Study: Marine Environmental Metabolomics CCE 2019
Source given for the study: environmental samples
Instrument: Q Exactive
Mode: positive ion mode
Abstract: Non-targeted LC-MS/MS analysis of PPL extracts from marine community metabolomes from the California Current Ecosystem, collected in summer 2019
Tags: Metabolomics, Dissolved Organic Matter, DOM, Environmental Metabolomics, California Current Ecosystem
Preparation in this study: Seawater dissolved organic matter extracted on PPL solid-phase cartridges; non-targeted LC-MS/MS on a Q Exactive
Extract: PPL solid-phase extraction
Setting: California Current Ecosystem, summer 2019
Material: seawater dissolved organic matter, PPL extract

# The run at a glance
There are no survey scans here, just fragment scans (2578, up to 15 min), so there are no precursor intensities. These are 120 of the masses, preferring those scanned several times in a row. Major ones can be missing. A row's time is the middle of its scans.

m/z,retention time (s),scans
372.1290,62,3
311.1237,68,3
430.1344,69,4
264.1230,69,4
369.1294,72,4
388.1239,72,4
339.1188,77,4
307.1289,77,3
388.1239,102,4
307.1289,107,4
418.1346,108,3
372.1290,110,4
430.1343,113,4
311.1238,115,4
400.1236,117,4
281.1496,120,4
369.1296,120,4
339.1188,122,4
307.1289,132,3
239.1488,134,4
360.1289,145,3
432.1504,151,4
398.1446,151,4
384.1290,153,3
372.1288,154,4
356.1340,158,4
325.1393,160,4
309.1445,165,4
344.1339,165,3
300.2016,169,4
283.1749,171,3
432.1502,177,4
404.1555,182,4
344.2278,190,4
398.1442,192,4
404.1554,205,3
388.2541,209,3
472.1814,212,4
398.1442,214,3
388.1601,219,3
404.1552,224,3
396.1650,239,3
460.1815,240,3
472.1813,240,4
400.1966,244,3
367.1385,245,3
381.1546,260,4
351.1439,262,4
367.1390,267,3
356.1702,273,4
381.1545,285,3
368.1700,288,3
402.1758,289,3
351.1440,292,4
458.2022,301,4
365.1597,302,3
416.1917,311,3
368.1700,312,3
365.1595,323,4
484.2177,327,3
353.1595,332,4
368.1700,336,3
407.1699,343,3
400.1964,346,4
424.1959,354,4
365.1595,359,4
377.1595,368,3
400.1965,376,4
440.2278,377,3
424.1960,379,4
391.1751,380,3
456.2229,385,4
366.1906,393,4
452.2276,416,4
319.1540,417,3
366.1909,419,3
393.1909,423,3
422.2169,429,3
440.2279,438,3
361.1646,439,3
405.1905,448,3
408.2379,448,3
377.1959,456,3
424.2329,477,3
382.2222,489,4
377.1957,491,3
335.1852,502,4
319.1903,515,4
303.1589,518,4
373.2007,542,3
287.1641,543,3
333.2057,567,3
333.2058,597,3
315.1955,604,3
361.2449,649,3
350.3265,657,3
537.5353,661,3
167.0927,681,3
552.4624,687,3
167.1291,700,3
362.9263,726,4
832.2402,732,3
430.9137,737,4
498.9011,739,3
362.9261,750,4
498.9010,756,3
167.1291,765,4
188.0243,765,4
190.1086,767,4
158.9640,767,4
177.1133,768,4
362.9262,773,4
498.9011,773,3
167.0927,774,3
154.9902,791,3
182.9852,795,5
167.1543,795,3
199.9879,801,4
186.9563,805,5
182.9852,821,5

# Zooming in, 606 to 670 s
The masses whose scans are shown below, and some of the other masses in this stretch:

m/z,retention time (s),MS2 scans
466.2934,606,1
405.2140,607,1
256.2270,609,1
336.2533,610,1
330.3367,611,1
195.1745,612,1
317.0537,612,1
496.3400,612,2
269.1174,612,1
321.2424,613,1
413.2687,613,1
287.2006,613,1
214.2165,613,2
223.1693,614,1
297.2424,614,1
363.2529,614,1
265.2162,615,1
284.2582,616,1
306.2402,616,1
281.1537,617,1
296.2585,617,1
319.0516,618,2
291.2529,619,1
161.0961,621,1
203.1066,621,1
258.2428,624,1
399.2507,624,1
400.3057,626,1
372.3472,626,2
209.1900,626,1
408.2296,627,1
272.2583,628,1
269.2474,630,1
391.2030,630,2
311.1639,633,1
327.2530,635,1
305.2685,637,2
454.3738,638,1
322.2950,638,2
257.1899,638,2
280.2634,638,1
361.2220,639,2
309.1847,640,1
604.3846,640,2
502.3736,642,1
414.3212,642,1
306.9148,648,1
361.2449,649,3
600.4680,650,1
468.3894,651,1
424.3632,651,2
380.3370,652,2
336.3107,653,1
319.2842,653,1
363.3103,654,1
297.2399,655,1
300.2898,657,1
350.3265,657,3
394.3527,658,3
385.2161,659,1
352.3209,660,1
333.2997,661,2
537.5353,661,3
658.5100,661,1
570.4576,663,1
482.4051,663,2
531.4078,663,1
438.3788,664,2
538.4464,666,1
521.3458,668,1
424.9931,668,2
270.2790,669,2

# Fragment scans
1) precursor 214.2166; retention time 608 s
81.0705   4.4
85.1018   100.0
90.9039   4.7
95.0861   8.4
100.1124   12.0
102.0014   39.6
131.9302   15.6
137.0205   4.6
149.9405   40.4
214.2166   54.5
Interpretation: Likely formula C13H27NO ([M+H]+, ion C13H28NO+). Estimated probability 0.90.
Assigned peaks:
  214.2166 C13H28NO+ precursor
  100.1124 C6H14N+
  95.0861 C7H11+
  85.1018 C6H13+
  81.0705 C6H9+

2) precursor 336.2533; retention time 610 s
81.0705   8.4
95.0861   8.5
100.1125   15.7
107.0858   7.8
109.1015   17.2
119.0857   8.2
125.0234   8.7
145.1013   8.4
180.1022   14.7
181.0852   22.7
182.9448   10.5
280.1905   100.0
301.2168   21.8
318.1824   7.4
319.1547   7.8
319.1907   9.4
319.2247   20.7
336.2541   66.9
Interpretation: The ion is C20H34NO3+.

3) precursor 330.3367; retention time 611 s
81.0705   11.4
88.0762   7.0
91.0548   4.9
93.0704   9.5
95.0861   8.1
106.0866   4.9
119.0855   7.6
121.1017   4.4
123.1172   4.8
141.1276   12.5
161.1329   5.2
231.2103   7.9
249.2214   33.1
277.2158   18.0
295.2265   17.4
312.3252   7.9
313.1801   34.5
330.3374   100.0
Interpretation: Tentative composition C20H44NO2+. A better scan would help confirm this.

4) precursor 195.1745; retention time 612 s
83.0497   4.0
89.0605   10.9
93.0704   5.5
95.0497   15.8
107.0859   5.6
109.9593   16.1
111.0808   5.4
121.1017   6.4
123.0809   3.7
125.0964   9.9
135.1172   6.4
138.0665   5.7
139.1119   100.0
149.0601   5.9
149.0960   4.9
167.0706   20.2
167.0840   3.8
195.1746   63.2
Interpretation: Likely formula C13H22O ([M+H]+, ion C13H23O+). Estimated probability 0.82.
Assigned peaks:
  195.1746 C13H23O+ precursor
  139.1119 C9H15O+
  135.1172 C10H15+
  125.0964 C8H13O+
  121.1017 C9H13+
  111.0808 C7H11O+
  107.0859 C8H11+
  95.0497 C6H7O+
  93.0704 C7H9+
  83.0497 C5H7O+

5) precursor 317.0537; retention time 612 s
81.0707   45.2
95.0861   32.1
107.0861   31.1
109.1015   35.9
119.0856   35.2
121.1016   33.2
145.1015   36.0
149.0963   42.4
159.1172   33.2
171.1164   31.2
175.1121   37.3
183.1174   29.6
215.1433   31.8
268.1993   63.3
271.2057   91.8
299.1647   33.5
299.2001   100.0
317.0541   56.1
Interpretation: Low-mass fragments fit 109.1015 C8H13+, 107.0861 C8H11+, 95.0861 C7H11+.

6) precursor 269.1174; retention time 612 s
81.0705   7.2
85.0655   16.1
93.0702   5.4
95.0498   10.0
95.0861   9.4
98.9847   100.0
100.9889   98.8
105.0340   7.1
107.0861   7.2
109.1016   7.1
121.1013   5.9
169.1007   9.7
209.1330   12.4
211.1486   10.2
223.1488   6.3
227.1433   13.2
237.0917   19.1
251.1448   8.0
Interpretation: Losses from the precursor: CH4O to 237.0917. Low-mass fragments fit 121.1013 C9H13+, 107.0861 C8H11+, 95.0861 C7H11+, 95.0498 C6H7O+, 93.0702 C7H9+, 85.0655 C5H9O+, 81.0705 C6H9+.

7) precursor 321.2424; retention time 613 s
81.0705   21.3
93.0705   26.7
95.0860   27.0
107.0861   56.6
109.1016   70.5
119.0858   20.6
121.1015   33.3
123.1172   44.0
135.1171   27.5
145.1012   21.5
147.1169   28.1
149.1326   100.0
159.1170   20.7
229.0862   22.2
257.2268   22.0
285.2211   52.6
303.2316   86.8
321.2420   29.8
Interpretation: Likely formula C20H32O3 ([M+H]+, ion C20H33O3+). Estimated probability 0.83. Likely class: Prenol lipids.
Assigned peaks:
  321.2420 C20H33O3+ precursor
  257.2268 C19H29+
  159.1170 C12H15+
  149.1326 C11H17+
  147.1169 C11H15+
  135.1171 C10H15+
  123.1172 C9H15+
  121.1015 C9H13+
  119.0858 C9H11+
  109.1016 C8H13+
  107.0861 C8H11+
  95.0860 C7H11+
  93.0705 C7H9+
  81.0705 C6H9+

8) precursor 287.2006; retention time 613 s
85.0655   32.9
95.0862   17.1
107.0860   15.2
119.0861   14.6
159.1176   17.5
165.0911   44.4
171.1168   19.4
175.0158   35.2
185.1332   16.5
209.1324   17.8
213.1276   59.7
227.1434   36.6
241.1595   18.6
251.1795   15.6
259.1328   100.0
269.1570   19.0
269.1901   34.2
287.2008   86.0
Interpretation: The ion is C19H27O2+. Estimated probability 0.99.
Assigned peaks:
  287.2008 C19H27O2+ precursor
  269.1901 C19H25O+
  251.1795 C19H23+
  241.1595 C17H21O+
  227.1434 C16H19O+
  213.1276 C15H17O+
  209.1324 C16H17+
  185.1332 C14H17+
  171.1168 C13H15+
  165.0911 C10H13O2+
  159.1176 C12H15+
  119.0861 C9H11+
  107.0860 C8H11+
  95.0862 C7H11+
  85.0655 C5H9O+

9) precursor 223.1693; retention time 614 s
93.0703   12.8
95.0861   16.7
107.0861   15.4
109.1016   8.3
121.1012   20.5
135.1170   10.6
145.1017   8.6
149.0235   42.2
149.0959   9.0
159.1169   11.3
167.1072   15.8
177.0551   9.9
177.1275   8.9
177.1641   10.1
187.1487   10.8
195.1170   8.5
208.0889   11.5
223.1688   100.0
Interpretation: The ion is C14H23O2+. Estimated probability 1.00.
Assigned peaks:
  223.1688 C14H23O2+ precursor
  187.1487 C14H19+
  177.1641 C13H21+
  177.1275 C12H17O+
  167.1072 C10H15O2+
  159.1169 C12H15+
  149.0959 C10H13O+
  135.1170 C10H15+
  121.1012 C9H13+
  109.1016 C8H13+
  107.0861 C8H11+
  95.0861 C7H11+
  93.0703 C7H9+

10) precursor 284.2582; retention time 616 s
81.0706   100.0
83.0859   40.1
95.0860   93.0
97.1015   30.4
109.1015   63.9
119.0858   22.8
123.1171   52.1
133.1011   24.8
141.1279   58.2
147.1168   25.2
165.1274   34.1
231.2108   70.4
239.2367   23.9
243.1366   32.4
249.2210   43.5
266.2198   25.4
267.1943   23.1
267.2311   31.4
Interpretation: The ion is C17H34NO2+. Estimated probability 1.00.
Assigned peaks:
  231.2108 C17H27+
  147.1168 C11H15+
  141.1279 C9H17O+
  133.1011 C10H13+
  123.1171 C9H15+
  119.0858 C9H11+
  109.1015 C8H13+
  97.1015 C7H13+
  95.0860 C7H11+
  83.0859 C6H11+
  81.0706 C6H9+

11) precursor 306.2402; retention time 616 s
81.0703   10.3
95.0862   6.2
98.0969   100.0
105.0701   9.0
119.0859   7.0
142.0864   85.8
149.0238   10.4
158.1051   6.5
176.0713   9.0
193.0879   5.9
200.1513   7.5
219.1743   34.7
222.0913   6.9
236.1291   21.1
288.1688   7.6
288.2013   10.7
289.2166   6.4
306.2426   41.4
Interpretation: The ion is C17H33NNaO2+. This ion alone may not settle the call. Estimated probability 0.98.
Assigned peaks:
  306.2426 C17H33NNaO2+ precursor
  219.1743 C15H23O+
  142.0864 C7H12NO2+
  119.0859 C9H11+
  105.0701 C8H9+
  98.0969 C6H12N+
  95.0862 C7H11+
  81.0703 C6H9+

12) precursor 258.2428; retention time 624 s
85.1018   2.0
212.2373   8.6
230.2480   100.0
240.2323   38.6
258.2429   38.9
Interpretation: Likely formula C15H31NO2 ([M+H]+, ion C15H32NO2+). Estimated probability 0.95.
Assigned peaks:
  258.2429 C15H32NO2+ precursor
  240.2323 C15H30NO+
  230.2480 C14H32NO+
  212.2373 C14H30N+

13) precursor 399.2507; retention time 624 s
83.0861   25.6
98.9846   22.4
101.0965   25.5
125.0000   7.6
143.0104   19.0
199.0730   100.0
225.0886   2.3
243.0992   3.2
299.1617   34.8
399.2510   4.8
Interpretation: The ion is C18H40O7P+. Estimated probability 1.00. Likely class: Organic phosphoric acids and derivatives.
Assigned peaks:
  399.2510 C18H40O7P+ precursor
  199.0730 C6H16O5P+
  143.0104 C2H8O5P+
  125.0000 C2H6O4P+
  101.0965 C6H13O+
  98.9846 H4O4P+
  83.0861 C6H11+

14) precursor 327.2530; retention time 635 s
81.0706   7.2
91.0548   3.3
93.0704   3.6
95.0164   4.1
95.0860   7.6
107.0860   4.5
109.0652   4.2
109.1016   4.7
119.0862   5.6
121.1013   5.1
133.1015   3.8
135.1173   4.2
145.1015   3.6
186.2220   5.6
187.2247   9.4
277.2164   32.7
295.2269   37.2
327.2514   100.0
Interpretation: Likely formula C19H34O4 ([M+H]+, ion C19H35O4+). Estimated probability 0.94. Likely class: Fatty Acyls.
Assigned peaks:
  327.2514 C19H35O4+ precursor
  295.2269 C18H31O3+
  277.2164 C18H29O2+
  135.1173 C10H15+
  133.1015 C10H13+
  121.1013 C9H13+
  119.0862 C9H11+
  109.1016 C8H13+
  109.0652 C7H9O+
  107.0860 C8H11+
  95.0860 C7H11+
  93.0704 C7H9+
  91.0548 C7H7+
  81.0706 C6H9+
Candidates for C19H34O4 [M+H]+, with the chance of each:
  0.22 methyl 9,12-dioxooctadecanoate, CCCCCCC(=O)CCC(=O)CCCCCCCC(=O)OC
  0.03 methyl 8,11-dioxooctadecanoate, CCCCCCCC(=O)CCC(=O)CCCCCCC(=O)OC
  0.75 other

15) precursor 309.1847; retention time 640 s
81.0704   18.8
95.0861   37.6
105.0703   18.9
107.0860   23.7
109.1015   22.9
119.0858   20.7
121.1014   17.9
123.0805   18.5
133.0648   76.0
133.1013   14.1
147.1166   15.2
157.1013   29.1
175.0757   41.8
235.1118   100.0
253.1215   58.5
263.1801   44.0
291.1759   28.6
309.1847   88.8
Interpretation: The ion is C21H25O2+. Estimated probability 0.98.
Assigned peaks:
  309.1847 C21H25O2+ precursor
  291.1759 C21H23O+
  263.1801 C20H23+
  235.1118 C17H15O+
  175.0757 C11H11O2+
  147.1166 C11H15+
  133.1013 C10H13+
  133.0648 C9H9O+
  123.0805 C8H11O+
  121.1014 C9H13+
  119.0858 C9H11+
  109.1015 C8H13+
  107.0860 C8H11+
  105.0703 C8H9+
  95.0861 C7H11+
  81.0704 C6H9+

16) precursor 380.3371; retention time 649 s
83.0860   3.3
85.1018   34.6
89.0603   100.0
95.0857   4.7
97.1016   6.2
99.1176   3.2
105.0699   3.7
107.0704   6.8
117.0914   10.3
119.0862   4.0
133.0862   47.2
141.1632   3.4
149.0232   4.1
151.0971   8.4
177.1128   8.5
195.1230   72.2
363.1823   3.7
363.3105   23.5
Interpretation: [M+NH4]+ of C20H42O5; probably 3,6,9,12-Tetraoxatetracosan-1-ol, CCCCCCCCCCCCOCCOCCOCCOCCO or a near isomer. Estimated probability 0.82. Likely class: Organooxygen compounds.
Assigned peaks:
  195.1230 C8H19O5+
  151.0971 C6H15O4+
  119.0862 C9H11+
  117.0914 C6H13O2+
  107.0704 C4H11O3+
  97.1016 C7H13+
  95.0857 C7H11+
  85.1018 C6H13+

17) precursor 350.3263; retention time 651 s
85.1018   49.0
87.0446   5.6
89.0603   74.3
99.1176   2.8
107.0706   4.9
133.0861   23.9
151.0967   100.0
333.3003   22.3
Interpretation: Tentatively 2-[2-(2-tridecoxyethoxy)ethoxy]ethanol, CCCCCCCCCCCCCOCCOCCOCCO or a related isomer (C19H40O4, [M+NH4]+). Estimated probability 0.57. Likely class: Organooxygen compounds.
Assigned peaks:
  333.3003 C19H41O4+
  151.0967 C6H15O4+
  107.0706 C4H11O3+
  87.0446 C4H7O2+
  85.1018 C6H13+

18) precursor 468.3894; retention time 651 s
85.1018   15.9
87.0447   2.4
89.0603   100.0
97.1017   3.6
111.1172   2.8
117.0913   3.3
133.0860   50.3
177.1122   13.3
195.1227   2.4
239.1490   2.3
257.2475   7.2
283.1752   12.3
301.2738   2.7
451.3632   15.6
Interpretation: Likely formula C24H50O7 ([M+NH4]+, ion C24H54NO7+). Estimated probability 0.82. Likely class: Organooxygen compounds.
Assigned peaks:
  283.1752 C12H27O7+
  257.2475 C16H33O2+
  85.1018 C6H13+
Candidates for C24H50O7 [M+NH4]+, with the chance of each:
  0.38 Hexaethylene glycol monododecyl ether, CCCCCCCCCCCCOCCOCCOCCOCCOCCOCCO
  0.05 CCCCCCCCCCC(C)OCCOCCOCCOCCOCCOCCO (in silico)
  0.57 other

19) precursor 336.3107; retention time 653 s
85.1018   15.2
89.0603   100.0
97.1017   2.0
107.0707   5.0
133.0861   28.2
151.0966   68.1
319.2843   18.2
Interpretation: [M+NH4]+ of C18H38O4; probably Triethylene Glycol Monododecyl Ether, CCCCCCCCCCCCOCCOCCOCCO or a near isomer. Estimated probability 0.72. Likely class: Organooxygen compounds.
Assigned peaks:
  151.0966 C6H15O4+
  107.0707 C4H11O3+
  85.1018 C6H13+

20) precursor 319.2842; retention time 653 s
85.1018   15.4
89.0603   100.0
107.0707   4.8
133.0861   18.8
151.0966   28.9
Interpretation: Elutes with scan 19, and the two masses fit one molecule, C18H38O4, as [M+NH4]+ there and [M+H]+ here. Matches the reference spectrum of Triethylene Glycol Monododecyl Ether. Formula C18H38O4, ion [M+H]+, structure CCCCCCCCCCCCOCCOCCOCCO. Branching and double-bond position are not determined by this spectrum.
Assigned peaks:
  151.0966 C6H15O4+
  107.0707 C4H11O3+
  85.1018 C6H13+

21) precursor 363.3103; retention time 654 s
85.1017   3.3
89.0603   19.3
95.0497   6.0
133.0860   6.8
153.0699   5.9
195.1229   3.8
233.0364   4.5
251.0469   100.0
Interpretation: Elutes with scan 16, and the two masses fit one molecule, C20H42O5, as [M+NH4]+ there and [M+H]+ here. That would make the ion C20H43O5+.

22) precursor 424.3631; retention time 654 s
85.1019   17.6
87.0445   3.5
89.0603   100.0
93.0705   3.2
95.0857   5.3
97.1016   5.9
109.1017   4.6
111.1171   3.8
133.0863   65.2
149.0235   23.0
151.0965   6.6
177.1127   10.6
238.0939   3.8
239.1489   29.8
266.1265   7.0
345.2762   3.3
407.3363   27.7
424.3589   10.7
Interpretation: [M+NH4]+ of C22H46O6; probably Laureth-5, CCCCCCCCCCCCOCCOCCOCCOCCOCCO or a near isomer. Estimated probability 0.80.
Assigned peaks:
  239.1489 C10H23O6+
  151.0965 C6H15O4+
  109.1017 C8H13+
  97.1016 C7H13+
  95.0857 C7H11+
  85.1019 C6H13+

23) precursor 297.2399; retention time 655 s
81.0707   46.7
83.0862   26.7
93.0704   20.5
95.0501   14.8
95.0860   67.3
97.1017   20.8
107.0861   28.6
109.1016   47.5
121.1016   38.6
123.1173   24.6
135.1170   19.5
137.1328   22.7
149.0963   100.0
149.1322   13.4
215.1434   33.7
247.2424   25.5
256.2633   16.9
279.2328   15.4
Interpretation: The ion is C16H34NaO3+. This ion alone may not settle the call. Estimated probability 0.95.
Assigned peaks:
  149.1322 C11H17+
  137.1328 C10H17+
  135.1170 C10H15+
  123.1173 C9H15+
  121.1016 C9H13+
  109.1016 C8H13+
  107.0861 C8H11+
  97.1017 C7H13+
  95.0860 C7H11+
  93.0704 C7H9+
  83.0862 C6H11+
  81.0707 C6H9+

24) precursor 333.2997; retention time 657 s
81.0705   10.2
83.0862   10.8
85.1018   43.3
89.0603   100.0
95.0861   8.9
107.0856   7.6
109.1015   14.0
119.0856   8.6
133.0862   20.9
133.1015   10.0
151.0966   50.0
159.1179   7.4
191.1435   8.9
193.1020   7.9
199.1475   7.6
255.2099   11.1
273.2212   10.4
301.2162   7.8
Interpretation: Elutes with scan 17, and together they fit one molecule, C19H40O4, as [M+NH4]+ there and [M+H]+ here. Tentatively 2-[2-(2-tridecoxyethoxy)ethoxy]ethanol, CCCCCCCCCCCCCOCCOCCOCCO or a related isomer (C19H40O4, [M+H]+). Estimated probability 0.51.
Assigned peaks:
  151.0966 C6H15O4+
  133.1015 C10H13+
  119.0856 C9H11+
  109.1015 C8H13+
  107.0856 C8H11+
  95.0861 C7H11+
  85.1018 C6H13+
  83.0862 C6H11+
  81.0705 C6H9+
Candidates for C19H40O4 [M+H]+, with the chance of each:
  0.17 2-[2-(2-tridecoxyethoxy)ethoxy]ethanol, CCCCCCCCCCCCCOCCOCCOCCO
  0.83 other

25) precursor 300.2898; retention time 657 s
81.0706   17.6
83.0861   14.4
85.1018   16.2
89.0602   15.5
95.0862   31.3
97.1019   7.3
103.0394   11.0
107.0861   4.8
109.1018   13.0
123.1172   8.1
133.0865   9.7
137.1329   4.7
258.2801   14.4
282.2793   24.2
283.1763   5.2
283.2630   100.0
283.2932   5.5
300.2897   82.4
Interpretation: The ion is C18H38NO2+. Estimated probability 1.00.
Assigned peaks:
  300.2897 C18H38NO2+ precursor
  282.2793 C18H36NO+
  258.2801 C16H36NO+
  137.1329 C10H17+
  123.1172 C9H15+
  109.1018 C8H13+
  107.0861 C8H11+
  97.1019 C7H13+
  95.0862 C7H11+
  85.1018 C6H13+
  83.0861 C6H11+
  81.0706 C6H9+

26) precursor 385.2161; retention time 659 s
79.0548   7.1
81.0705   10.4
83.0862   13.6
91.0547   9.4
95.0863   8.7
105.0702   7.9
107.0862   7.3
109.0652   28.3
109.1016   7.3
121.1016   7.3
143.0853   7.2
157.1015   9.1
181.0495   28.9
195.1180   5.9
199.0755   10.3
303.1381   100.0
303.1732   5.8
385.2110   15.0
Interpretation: Tentative formulas, best first: C19H33N2O4S+ 0.76. The first would be C19H32N2O4S as [M+H]+. If C19H33N2O4S+: assigned product ions: 303.1381 C13H23N2O4S+, 195.1180 C15H15+, 181.0495 C9H9O4+, 143.0853 C11H11+, 121.1016 C9H13+, 109.1016 C8H13+, 109.0652 C7H9O+, 107.0862 C8H11+, 105.0702 C8H9+, 95.0863 C7H11+, 91.0547 C7H7+, 83.0862 C6H11+, 81.0705 C6H9+, 79.0548 C6H7+.

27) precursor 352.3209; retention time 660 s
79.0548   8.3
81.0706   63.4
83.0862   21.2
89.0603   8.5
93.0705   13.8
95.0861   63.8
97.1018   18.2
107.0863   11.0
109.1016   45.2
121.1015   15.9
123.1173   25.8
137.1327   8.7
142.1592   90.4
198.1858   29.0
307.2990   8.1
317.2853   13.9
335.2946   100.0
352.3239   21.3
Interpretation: The ion is C22H42NO2+. Estimated probability 0.93.
Assigned peaks:
  352.3239 C22H42NO2+ precursor
  317.2853 C22H37O+
  198.1858 C12H24NO+
  142.1592 C9H20N+
  137.1327 C10H17+
  123.1173 C9H15+
  121.1015 C9H13+
  109.1016 C8H13+
  107.0863 C8H11+
  97.1018 C7H13+
  95.0861 C7H11+
  93.0705 C7H9+
  83.0862 C6H11+
  81.0706 C6H9+
  79.0548 C6H7+

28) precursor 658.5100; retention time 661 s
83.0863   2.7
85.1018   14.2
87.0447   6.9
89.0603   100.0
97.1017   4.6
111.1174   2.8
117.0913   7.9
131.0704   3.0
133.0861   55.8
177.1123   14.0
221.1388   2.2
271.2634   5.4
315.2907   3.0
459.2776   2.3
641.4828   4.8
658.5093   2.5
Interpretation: Tentatively C13-Alcohol-10-ethoxylate, CCCCCCCCCCCCCOCCOCCOCCOCCOCCOCCOCCOCCOCCOCCO or a related isomer (C33H68O11, [M+NH4]+). Estimated probability 0.52. Likely class: Organooxygen compounds.
Assigned peaks:
  658.5093 C33H72NO11+ precursor
  271.2634 C17H35O2+
  177.1123 C8H17O4+
  133.0861 C6H13O3+
  117.0913 C6H13O2+
  97.1017 C7H13+
  89.0603 C4H9O2+
  87.0447 C4H7O2+
  85.1018 C6H13+
Candidates for C33H68O11 [M+NH4]+, with the chance of each:
  0.41 C13-Alcohol-10-ethoxylate, CCCCCCCCCCCCCOCCOCCOCCOCCOCCOCCOCCOCCOCCOCCO
  0.05 CC(C)CCCCCCCCCCOCCOCCOCCOCCOCCOCCOCCOCCOCCOCCO
  0.54 other

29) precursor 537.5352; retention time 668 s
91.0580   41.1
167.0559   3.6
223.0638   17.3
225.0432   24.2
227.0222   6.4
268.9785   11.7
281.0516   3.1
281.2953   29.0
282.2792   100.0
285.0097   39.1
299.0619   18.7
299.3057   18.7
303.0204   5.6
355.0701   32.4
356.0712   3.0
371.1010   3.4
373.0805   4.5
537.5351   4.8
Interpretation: Tentatively N-[2-(hexadecanoylamino)ethyl]hexadecanamide, CCCCCCCCCCCCCCCC(=O)NCCNC(=O)CCCCCCCCCCCCCCC or a related isomer (C34H68N2O2, [M+H]+).

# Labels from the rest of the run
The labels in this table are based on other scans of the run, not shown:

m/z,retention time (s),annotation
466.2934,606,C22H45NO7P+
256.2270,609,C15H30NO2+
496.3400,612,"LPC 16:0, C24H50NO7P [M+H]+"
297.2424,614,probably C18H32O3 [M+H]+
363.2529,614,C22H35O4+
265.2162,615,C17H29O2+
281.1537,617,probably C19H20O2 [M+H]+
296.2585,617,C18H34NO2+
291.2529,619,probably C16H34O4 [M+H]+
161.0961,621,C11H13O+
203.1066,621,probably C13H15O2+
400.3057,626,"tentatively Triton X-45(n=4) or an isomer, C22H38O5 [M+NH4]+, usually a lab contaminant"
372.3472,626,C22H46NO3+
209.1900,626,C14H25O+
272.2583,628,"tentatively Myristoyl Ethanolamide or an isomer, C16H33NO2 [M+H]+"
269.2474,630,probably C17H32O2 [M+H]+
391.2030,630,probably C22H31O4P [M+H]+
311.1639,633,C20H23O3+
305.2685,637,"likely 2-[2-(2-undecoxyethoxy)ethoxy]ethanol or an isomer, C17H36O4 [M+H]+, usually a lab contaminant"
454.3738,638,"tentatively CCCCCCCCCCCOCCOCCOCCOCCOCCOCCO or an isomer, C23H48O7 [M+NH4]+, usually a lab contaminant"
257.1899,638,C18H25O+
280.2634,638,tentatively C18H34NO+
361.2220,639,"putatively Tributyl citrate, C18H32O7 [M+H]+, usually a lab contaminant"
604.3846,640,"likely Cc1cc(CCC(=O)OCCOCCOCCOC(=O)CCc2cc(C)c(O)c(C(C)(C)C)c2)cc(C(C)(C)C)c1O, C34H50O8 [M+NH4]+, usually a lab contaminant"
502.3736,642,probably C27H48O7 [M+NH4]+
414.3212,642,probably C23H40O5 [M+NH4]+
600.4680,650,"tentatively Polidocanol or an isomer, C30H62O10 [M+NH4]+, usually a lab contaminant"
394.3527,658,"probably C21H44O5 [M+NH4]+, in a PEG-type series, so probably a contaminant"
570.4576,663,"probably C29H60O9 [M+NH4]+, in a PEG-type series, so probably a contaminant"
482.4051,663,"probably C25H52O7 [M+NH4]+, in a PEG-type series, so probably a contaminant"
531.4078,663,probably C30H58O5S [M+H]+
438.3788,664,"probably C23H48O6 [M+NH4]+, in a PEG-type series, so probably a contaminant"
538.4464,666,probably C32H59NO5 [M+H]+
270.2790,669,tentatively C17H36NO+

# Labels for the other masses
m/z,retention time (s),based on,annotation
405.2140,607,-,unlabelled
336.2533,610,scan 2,probably C20H34NO3+
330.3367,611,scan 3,tentatively C20H44NO2+
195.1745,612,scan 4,probably C13H22O [M+H]+
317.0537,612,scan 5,unlabelled
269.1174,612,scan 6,unlabelled
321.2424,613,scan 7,probably C20H32O3 [M+H]+
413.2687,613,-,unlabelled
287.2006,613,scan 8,C19H27O2+
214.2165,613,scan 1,probably C13H27NO [M+H]+
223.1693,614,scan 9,C14H23O2+
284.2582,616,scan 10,C17H34NO2+
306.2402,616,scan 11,probably C17H33NNaO2+
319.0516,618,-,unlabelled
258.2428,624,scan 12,probably C15H31NO2 [M+H]+
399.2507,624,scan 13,C18H40O7P+
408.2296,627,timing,probably [M+NH4]+ of the molecule that gives 391.2030 (C22H31O4P)
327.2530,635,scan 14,probably C19H34O4 [M+H]+
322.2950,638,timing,"probably [M+NH4]+ of the molecule that gives 305.2685 (likely 2-[2-(2-undecoxyethoxy)ethoxy]ethanol or an isomer), usually a lab contaminant"
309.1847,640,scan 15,C21H25O2+
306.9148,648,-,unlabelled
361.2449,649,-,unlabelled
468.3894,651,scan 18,"probably C24H50O7 [M+NH4]+, in a PEG-type series, so probably a contaminant"
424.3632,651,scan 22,"likely Laureth-5 or an isomer, C22H46O6 [M+NH4]+, usually a lab contaminant"
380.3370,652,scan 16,"likely 3,6,9,12-Tetraoxatetracosan-1-ol or an isomer, C20H42O5 [M+NH4]+, usually a lab contaminant"
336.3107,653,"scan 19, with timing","probably [M+NH4]+ of the molecule that gives 319.2842 (putatively Triethylene Glycol Monododecyl Ether or an isomer), usually a lab contaminant"
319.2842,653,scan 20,"putatively Triethylene Glycol Monododecyl Ether or an isomer, C18H38O4 [M+H]+, usually a lab contaminant"
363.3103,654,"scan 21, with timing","probably [M+H]+ of the molecule that gives 380.3370 (likely 3,6,9,12-Tetraoxatetracosan-1-ol or an isomer), usually a lab contaminant"
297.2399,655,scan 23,probably C16H34NaO3+
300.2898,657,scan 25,C18H38NO2+
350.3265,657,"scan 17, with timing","probably [M+NH4]+ of the molecule that gives 333.2997 (tentatively 2-[2-(2-tridecoxyethoxy)ethoxy]ethanol or an isomer), usually a lab contaminant"
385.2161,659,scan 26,unlabelled
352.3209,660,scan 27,C22H42NO2+
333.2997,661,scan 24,"tentatively 2-[2-(2-tridecoxyethoxy)ethoxy]ethanol or an isomer, C19H40O4 [M+H]+, usually a lab contaminant"
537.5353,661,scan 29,"tentatively N-[2-(hexadecanoylamino)ethyl]hexadecanamide or an isomer, C34H68N2O2 [M+H]+, usually a lab contaminant"
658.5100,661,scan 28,"tentatively C13-Alcohol-10-ethoxylate or an isomer, C33H68O11 [M+NH4]+, usually a lab contaminant"
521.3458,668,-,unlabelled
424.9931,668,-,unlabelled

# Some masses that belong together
- At 630 s, 2 masses probably come from one molecule, C22H31O4P: 391.2030 [M+H]+ and 408.2296 [M+NH4]+.
- At 637 s, 2 masses probably come from one molecule, likely 2-[2-(2-undecoxyethoxy)ethoxy]ethanol or an isomer (C17H36O4), usually a lab contaminant: 305.2685 [M+H]+ and 322.2950 [M+NH4]+.
- At 652 s, 2 masses probably come from one molecule, likely 3,6,9,12-Tetraoxatetracosan-1-ol or an isomer (C20H42O5), usually a lab contaminant: 380.3370 [M+NH4]+ and 363.3103 [M+H]+.
- At 653 s, 2 masses probably come from one molecule, putatively Triethylene Glycol Monododecyl Ether or an isomer (C18H38O4), usually a lab contaminant: 319.2842 [M+H]+ and 336.3107 [M+NH4]+.
- At 661 s, 2 masses probably come from one molecule, tentatively 2-[2-(2-tridecoxyethoxy)ethoxy]ethanol or an isomer (C19H40O4), usually a lab contaminant: 333.2997 [M+H]+ and 350.3265 [M+NH4]+.